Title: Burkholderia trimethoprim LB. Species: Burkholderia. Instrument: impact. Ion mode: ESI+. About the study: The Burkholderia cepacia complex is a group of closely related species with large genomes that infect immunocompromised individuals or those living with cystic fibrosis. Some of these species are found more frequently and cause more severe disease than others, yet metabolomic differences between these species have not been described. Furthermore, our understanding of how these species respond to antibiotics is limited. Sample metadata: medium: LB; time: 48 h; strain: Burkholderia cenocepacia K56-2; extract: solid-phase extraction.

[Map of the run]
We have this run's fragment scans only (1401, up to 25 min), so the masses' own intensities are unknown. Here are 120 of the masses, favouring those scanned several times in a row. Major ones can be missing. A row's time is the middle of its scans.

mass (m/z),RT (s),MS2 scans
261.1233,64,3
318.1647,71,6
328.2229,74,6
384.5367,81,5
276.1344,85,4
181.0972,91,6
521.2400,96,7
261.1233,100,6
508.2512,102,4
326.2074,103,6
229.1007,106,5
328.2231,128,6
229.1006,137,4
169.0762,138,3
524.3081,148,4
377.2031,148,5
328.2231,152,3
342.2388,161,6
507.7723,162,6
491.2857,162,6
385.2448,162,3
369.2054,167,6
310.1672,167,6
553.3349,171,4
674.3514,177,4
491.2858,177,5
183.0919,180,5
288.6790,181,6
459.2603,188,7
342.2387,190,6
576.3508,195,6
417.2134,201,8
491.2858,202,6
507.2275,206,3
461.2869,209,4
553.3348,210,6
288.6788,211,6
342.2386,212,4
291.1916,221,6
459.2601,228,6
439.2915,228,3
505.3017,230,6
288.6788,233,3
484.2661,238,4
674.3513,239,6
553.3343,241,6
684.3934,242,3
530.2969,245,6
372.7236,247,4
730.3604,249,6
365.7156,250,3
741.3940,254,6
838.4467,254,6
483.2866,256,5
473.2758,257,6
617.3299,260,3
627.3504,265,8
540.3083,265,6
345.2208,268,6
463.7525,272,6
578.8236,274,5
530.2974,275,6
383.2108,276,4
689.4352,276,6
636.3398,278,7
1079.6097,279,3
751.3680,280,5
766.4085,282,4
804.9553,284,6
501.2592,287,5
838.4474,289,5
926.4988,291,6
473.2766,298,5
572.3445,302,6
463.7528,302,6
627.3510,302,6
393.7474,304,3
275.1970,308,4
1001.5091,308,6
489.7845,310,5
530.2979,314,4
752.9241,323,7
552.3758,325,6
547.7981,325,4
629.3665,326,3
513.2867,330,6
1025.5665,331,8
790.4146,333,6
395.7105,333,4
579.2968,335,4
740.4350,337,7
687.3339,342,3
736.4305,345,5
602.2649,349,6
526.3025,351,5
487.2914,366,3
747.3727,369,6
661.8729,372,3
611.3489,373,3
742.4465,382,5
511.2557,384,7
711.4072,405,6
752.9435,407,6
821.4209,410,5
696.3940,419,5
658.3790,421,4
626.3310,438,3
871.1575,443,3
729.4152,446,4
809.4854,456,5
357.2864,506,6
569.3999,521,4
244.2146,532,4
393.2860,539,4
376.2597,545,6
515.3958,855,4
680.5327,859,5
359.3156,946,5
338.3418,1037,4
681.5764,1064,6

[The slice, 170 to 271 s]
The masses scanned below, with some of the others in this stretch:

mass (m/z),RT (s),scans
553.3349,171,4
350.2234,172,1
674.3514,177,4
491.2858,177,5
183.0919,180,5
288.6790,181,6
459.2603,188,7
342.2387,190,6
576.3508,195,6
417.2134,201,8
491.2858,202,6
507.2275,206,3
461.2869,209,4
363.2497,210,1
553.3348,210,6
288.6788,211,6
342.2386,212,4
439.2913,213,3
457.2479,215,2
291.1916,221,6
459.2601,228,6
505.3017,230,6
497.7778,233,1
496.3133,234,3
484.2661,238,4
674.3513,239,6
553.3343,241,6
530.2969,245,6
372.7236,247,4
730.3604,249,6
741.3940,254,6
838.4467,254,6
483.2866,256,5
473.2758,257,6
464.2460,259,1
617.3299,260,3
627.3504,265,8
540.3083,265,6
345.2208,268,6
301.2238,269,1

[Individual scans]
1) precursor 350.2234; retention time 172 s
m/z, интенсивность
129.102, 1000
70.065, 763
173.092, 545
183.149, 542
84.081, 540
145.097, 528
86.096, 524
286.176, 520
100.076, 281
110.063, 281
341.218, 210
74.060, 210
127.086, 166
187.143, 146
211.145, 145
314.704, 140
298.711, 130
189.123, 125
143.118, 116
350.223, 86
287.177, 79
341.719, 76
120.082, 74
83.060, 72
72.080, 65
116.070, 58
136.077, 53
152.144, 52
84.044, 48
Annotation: Fragments with one fitting formula: 173.092 C7H13N2O3+, 152.144 C10H18N+, 145.097 C6H13N2O2+, 143.118 C7H15N2O+, 129.102 C6H13N2O+, 116.070 C5H10NO2+, 100.076 C5H10NO+, 86.096 C5H12N+, 84.081 C5H10N+, 83.060 C4H7N2+, 74.060 C3H8NO+, 72.080 C4H10N+, 70.065 C4H8N+. Formula: undetermined. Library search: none.

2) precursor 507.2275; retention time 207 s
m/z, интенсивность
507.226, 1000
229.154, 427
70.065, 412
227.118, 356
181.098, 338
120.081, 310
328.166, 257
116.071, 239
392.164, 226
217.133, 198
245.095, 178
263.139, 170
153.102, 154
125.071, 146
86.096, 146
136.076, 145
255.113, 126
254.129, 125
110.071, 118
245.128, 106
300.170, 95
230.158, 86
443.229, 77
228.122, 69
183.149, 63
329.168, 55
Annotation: Ion C24H35N4O6S+, likely [M+H]+ of C24H34N4O6S; structure open.
Fragment ions: 507.226 = C24H35N4O6S+ (precursor); 443.229 = C23H31N4O5+ loss of CH4OS; 392.164 = C19H26N3O4S+; 328.166 = C18H22N3O3+; 300.170 = C17H22N3O2+; 263.139 = C14H19N2O3+; 254.129 = C15H16N3O+; 245.128 = C14H17N2O2+; 229.154 = C11H21N2O3+; 217.133 = C13H17N2O+; 181.098 = C9H13N2O2+; 153.102 = C8H13N2O+; 136.076 = C8H10NO+; 125.071 = C6H9N2O+; 116.071 = C5H10NO2+; 110.071 = C5H8N3+; 86.096 = C5H12N+; 70.065 = C4H8N+

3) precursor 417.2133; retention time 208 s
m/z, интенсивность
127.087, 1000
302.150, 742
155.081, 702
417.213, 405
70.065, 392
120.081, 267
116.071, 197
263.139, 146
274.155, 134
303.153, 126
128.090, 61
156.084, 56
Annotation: Ion C21H29N4O5+, likely [M+H]+ of C21H28N4O5; structure open.
Fragment ions: 417.213 = C21H29N4O5+ (precursor); 302.150 = C16H20N3O3+; 274.155 = C15H20N3O2+; 263.139 = C14H19N2O3+; 155.081 = C7H11N2O2+; 127.087 = C6H11N2O+; 116.071 = C5H10NO2+; 70.065 = C4H8N+
Chance of each structure for C21H28N4O5 [M+H]+: NCC(=O)N1CCCC1C(=O)NC(Cc1ccccc1)C(=O)N1CCCC1C(=O)O (in silico) (0.21); other (0.79)

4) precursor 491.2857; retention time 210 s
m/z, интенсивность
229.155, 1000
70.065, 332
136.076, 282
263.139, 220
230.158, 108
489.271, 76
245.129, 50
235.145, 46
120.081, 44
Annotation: Ion C25H39N4O6+, likely [M+H]+ of C25H38N4O6; structure open.
Fragment ions: 263.139 = C14H19N2O3+; 245.129 = C14H17N2O2+; 235.145 = C13H19N2O2+; 229.155 = C11H21N2O3+; 136.076 = C8H10NO+; 70.065 = C4H8N+
Chance of each structure for C25H38N4O6 [M+H]+: tyrosyl-l-valyl-l-prolyl-l-leucine, CC(C)CC(NC(=O)C1CCCN1C(=O)C(NC(=O)C(N)Cc1ccc(O)cc1)C(C)C)C(=O)O (0.14); CCC(C)C(NC(=O)C1CCCN1C(=O)C(NC(=O)C(N)Cc1ccc(O)cc1)C(C)C)C(=O)O (in silico) (0.04); other (0.82)

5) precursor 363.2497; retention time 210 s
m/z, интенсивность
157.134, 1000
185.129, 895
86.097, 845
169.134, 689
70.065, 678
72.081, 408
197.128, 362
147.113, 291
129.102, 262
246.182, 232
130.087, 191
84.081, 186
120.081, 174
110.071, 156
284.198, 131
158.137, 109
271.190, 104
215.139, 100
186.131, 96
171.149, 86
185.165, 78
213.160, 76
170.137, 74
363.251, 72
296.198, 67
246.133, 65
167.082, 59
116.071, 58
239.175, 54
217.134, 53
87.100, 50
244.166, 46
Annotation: Fragments with one fitting formula: 171.149 C9H19N2O+, 169.134 C9H17N2O+, 157.134 C8H17N2O+, 147.113 C6H15N2O2+, 130.087 C6H12NO2+, 129.102 C6H13N2O+, 116.071 C5H10NO2+, 110.071 C5H8N3+, 86.097 C5H12N+, 84.081 C5H10N+, 72.081 C4H10N+, 70.065 C4H8N+. Tentative formulas, best first: C17H35N2O6+ 0.15. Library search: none.

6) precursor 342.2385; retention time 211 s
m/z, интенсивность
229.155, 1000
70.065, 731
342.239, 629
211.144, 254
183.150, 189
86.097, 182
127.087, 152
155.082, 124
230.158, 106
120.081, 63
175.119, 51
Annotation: [M+H]+, C17H31N3O4, CCC(C)C(N)C(=O)N1CCCC1C(=O)NC(C(=O)O)C(C)CC, diprotin A [level 2] Stereochemistry is not determined.
Fragment ions: 342.239 = C17H32N3O4+ (precursor); 229.155 = C11H21N2O3+; 211.144 = C11H19N2O2+; 86.097 = C5H12N+; 70.065 = C4H8N+

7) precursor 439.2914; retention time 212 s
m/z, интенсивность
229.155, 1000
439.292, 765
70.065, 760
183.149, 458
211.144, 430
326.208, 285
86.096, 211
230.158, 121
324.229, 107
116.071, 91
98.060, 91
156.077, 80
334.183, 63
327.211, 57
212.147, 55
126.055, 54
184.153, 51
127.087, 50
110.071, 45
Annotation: Ion C22H39N4O5+, likely [M+H]+ of C22H38N4O5; structure open. Likely class: Polypeptides.
Fragment ions: 439.292 = C22H39N4O5+ (precursor); 326.208 = C16H28N3O4+; 324.229 = C17H30N3O3+; 229.155 = C11H21N2O3+; 211.144 = C11H19N2O2+; 156.077 = C6H10N3O2+; 127.087 = C6H11N2O+; 126.055 = C6H8NO2+; 116.071 = C5H10NO2+; 110.071 = C5H8N3+; 98.060 = C5H8NO+; 86.096 = C5H12N+; 70.065 = C4H8N+
Chance of each structure for C22H38N4O5 [M+H]+: CC(C)CC(N)C(=O)N1CCCC1C(=O)N1CCCC1C(=O)NC(CC(C)C)C(=O)O (0.04); CCC(C)C(NC(=O)C1CCCN1C(=O)C1CCCN1C(=O)C(N)CC(C)C)C(=O)O (in silico) (0.04); CCC(C)C(N)C(=O)N1CCCC1C(=O)N1CCCC1C(=O)NC(C(=O)O)C(C)CC (in silico) (0.03); CCC(C)C(N)C(=O)N1CCCC1C(=O)N1CCCC1C(=O)NC(CC(C)C)C(=O)O (in silico) (0.03); other (0.86)

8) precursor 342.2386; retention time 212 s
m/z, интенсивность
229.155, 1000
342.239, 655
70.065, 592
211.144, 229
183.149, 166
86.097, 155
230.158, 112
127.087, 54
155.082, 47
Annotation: [M+H]+ of diprotin A (C17H31N3O4); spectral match. CCC(C)C(N)C(=O)N1CCCC1C(=O)NC(C(=O)O)C(C)CC Stereochemistry is not determined.
Fragment ions: 342.239 = C17H32N3O4+ (precursor); 229.155 = C11H21N2O3+; 211.144 = C11H19N2O2+; 86.097 = C5H12N+; 70.065 = C4H8N+

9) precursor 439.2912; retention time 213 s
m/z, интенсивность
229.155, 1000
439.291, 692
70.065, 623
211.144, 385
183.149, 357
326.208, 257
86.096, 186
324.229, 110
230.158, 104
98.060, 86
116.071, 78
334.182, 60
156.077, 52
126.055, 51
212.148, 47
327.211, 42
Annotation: Ion C22H39N4O5+, likely [M+H]+ of C22H38N4O5; structure open.
Fragment ions: 439.291 = C22H39N4O5+ (precursor); 326.208 = C16H28N3O4+; 324.229 = C17H30N3O3+; 229.155 = C11H21N2O3+; 211.144 = C11H19N2O2+; 156.077 = C6H10N3O2+; 126.055 = C6H8NO2+; 116.071 = C5H10NO2+; 98.060 = C5H8NO+; 86.096 = C5H12N+; 70.065 = C4H8N+
Chance of each structure for C22H38N4O5 [M+H]+: CC(C)CC(N)C(=O)N1CCCC1C(=O)N1CCCC1C(=O)NC(CC(C)C)C(=O)O (0.04); CCC(C)C(NC(=O)C1CCCN1C(=O)C1CCCN1C(=O)C(N)CC(C)C)C(=O)O (in silico) (0.04); CCC(C)C(N)C(=O)N1CCCC1C(=O)N1CCCC1C(=O)NC(C(=O)O)C(C)CC (in silico) (0.03); CCC(C)C(N)C(=O)N1CCCC1C(=O)N1CCCC1C(=O)NC(CC(C)C)C(=O)O (in silico) (0.03); other (0.86)

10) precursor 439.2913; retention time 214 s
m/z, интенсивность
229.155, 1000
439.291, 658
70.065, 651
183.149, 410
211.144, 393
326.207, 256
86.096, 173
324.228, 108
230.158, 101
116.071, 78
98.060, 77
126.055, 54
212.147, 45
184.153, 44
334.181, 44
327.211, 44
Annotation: Ion C22H39N4O5+, likely [M+H]+ of C22H38N4O5; structure open.
Fragment ions: 439.291 = C22H39N4O5+ (precursor); 326.207 = C16H28N3O4+; 324.228 = C17H30N3O3+; 229.155 = C11H21N2O3+; 211.144 = C11H19N2O2+; 126.055 = C6H8NO2+; 116.071 = C5H10NO2+; 98.060 = C5H8NO+; 86.096 = C5H12N+; 70.065 = C4H8N+
Chance of each structure for C22H38N4O5 [M+H]+: CC(C)CC(N)C(=O)N1CCCC1C(=O)N1CCCC1C(=O)NC(CC(C)C)C(=O)O (0.04); CCC(C)C(NC(=O)C1CCCN1C(=O)C1CCCN1C(=O)C(N)CC(C)C)C(=O)O (in silico) (0.04); CCC(C)C(N)C(=O)N1CCCC1C(=O)N1CCCC1C(=O)NC(C(=O)O)C(C)CC (in silico) (0.03); CCC(C)C(N)C(=O)N1CCCC1C(=O)N1CCCC1C(=O)NC(CC(C)C)C(=O)O (in silico) (0.03); other (0.86)

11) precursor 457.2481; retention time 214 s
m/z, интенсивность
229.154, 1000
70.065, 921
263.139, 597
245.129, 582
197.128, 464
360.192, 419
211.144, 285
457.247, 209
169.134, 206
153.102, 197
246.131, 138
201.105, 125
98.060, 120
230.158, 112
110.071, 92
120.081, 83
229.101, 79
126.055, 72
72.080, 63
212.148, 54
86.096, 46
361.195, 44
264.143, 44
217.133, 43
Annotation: Ion C21H37N4O5S+, likely [M+H]+ of C21H36N4O5S; structure open.
Fragment ions: 457.247 = C21H37N4O5S+ (precursor); 360.192 = C19H26N3O4+; 263.139 = C14H19N2O3+; 245.129 = C14H17N2O2+; 229.154 = C11H21N2O3+; 217.133 = C13H17N2O+; 211.144 = C11H19N2O2+; 201.105 = C9H17N2OS+; 197.128 = C10H17N2O2+; 169.134 = C9H17N2O+; 153.102 = C8H13N2O+; 126.055 = C6H8NO2+; 110.071 = C5H8N3+; 98.060 = C5H8NO+; 86.096 = C5H12N+; 72.080 = C4H10N+; 70.065 = C4H8N+

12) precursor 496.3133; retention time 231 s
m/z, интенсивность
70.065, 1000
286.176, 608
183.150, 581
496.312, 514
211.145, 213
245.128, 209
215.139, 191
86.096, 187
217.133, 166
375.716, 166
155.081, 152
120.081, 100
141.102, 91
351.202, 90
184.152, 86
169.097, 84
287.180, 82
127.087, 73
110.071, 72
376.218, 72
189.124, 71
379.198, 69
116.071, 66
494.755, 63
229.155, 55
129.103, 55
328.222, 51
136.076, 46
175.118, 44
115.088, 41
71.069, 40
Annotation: Ion C24H42N5O6+, likely [M+H]+ of C24H41N5O6; structure open.
Fragment ions: 496.312 = C24H42N5O6+ (precursor); 379.198 = C18H27N4O5+; 376.218 = C15H30N5O6+; 351.202 = C17H27N4O4+; 328.222 = C16H30N3O4+; 286.176 = C13H24N3O4+; 245.128 = C14H17N2O2+; 229.155 = C11H21N2O3+; 217.133 = C13H17N2O+; 215.139 = C10H19N2O3+; 211.145 = C11H19N2O2+; 189.124 = C8H17N2O3+; 175.118 = C6H15N4O2+; 169.097 = C8H13N2O2+; 155.081 = C7H11N2O2+; 141.102 = C7H13N2O+; 136.076 = C8H10NO+; 129.103 = C6H13N2O+; 127.087 = C6H11N2O+; 116.071 = C5H10NO2+; 110.071 = C5H8N3+; 86.096 = C5H12N+; 70.065 = C4H8N+

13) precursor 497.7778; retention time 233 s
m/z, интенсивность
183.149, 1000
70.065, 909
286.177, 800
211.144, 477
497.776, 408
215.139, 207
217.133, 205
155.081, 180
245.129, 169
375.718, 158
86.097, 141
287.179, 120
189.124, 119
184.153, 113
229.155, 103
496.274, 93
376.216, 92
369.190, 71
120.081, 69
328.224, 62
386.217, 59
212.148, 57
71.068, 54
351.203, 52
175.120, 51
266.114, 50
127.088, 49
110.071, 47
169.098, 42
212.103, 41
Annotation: Fragments with one fitting formula: 155.081 C7H11N2O2+, 86.097 C5H12N+, 70.065 C4H8N+. Formula: undetermined. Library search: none.

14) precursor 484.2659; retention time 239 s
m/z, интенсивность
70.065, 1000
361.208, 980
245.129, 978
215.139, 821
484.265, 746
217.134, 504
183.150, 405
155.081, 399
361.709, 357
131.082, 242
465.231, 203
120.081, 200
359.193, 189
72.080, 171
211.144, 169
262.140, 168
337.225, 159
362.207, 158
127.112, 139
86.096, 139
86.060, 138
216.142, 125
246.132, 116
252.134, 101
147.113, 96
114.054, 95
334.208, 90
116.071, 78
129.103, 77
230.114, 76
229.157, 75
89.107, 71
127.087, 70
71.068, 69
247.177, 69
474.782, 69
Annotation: Fragments with one fitting formula: 155.081 C7H11N2O2+, 131.082 C5H11N2O2+, 129.103 C6H13N2O+, 127.112 C8H15O+, 127.087 C6H11N2O+, 116.071 C5H10NO2+, 114.054 C5H8NO2+, 89.107 C4H13N2+, 86.096 C5H12N+, 86.060 C4H8NO+, 70.065 C4H8N+. Formula: undetermined. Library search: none.

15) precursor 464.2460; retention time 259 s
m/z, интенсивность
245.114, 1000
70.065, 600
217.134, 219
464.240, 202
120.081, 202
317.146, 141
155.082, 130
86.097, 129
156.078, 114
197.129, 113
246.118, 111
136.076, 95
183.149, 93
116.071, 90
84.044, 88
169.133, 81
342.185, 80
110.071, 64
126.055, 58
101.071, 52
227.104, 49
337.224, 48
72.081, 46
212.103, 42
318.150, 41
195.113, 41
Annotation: Fragments with one fitting formula: 169.133 C9H17N2O+, 155.082 C7H11N2O2+, 136.076 C8H10NO+, 126.055 C6H8NO2+, 116.071 C5H10NO2+, 110.071 C5H8N3+, 101.071 C4H9N2O+, 86.097 C5H12N+, 84.044 C4H6NO+, 70.065 C4H8N+. Formula: undetermined. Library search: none.

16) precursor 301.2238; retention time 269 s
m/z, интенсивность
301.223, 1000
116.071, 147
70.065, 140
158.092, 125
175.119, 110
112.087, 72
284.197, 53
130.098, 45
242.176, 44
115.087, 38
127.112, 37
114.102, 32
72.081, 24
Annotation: Level 2: C14H28N4O3 | [M+H]+ | CCCCCCCC(=O)NC(CCCN=C(N)N)C(=O)O.
Fragment ions: 301.223 = C14H29N4O3+ (precursor); 284.197 = C14H26N3O3+ loss of NH3; 242.176 = C13H24NO3+ from *CCCC(NC(=O)CCCCCCC)C(=O)O; 175.119 = C6H15N4O2+ from *NC(CCCN=C(N)N)C(=O)O; 158.092 = C6H12N3O2+ from *C(CCCN=C(N)N)C(=O)O; 130.098 = C5H12N3O+; 127.112 = C8H15O+ from *C(=O)CCCCCCC; 116.071 = C5H10NO2+; 115.087 = C5H11N2O+; 114.102 = C5H12N3+; 112.087 = C5H10N3+; 72.081 = C4H10N+; 70.065 = C4H8N+

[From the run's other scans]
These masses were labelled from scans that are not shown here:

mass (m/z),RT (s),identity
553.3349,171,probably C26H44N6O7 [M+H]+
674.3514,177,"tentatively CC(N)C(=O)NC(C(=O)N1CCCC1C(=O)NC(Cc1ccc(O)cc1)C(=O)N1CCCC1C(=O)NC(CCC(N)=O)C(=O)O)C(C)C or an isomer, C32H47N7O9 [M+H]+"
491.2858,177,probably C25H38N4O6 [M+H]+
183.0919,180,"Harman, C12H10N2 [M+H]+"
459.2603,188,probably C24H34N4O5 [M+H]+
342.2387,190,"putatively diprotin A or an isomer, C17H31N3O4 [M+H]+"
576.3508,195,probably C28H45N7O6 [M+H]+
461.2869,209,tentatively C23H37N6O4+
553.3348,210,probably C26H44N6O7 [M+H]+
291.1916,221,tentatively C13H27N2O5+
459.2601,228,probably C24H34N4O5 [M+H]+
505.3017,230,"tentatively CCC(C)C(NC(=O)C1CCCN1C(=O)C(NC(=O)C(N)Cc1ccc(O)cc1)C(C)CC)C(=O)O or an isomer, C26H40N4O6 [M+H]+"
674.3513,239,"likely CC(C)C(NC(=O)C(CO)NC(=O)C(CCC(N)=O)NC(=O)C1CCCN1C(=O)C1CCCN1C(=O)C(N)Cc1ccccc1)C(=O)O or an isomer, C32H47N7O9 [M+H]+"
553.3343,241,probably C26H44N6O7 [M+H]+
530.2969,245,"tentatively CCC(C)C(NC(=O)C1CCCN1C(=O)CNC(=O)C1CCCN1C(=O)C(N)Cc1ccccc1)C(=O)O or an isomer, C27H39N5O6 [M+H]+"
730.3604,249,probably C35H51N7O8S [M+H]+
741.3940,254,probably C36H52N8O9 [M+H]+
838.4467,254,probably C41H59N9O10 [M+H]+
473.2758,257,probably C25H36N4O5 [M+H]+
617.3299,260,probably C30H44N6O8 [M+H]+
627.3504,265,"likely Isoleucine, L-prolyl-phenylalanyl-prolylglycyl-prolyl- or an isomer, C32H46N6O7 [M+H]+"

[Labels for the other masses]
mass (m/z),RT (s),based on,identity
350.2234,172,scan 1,unknown
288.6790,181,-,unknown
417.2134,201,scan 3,probably C21H28N4O5 [M+H]+
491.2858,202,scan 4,probably C25H38N4O6 [M+H]+
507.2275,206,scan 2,probably C24H34N4O6S [M+H]+
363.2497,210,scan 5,unknown
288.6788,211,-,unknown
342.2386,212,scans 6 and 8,"putatively diprotin A or an isomer, C17H31N3O4 [M+H]+"
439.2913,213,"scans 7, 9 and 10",probably C22H38N4O5 [M+H]+
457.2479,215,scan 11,probably C21H36N4O5S [M+H]+
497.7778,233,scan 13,unknown
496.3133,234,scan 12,probably C24H41N5O6 [M+H]+
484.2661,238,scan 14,unknown
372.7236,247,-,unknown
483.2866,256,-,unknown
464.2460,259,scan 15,unknown
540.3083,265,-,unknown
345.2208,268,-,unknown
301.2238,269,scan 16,"putatively CCCCCCCC(=O)NC(CCCN=C(N)N)C(=O)O, C14H28N4O3 [M+H]+"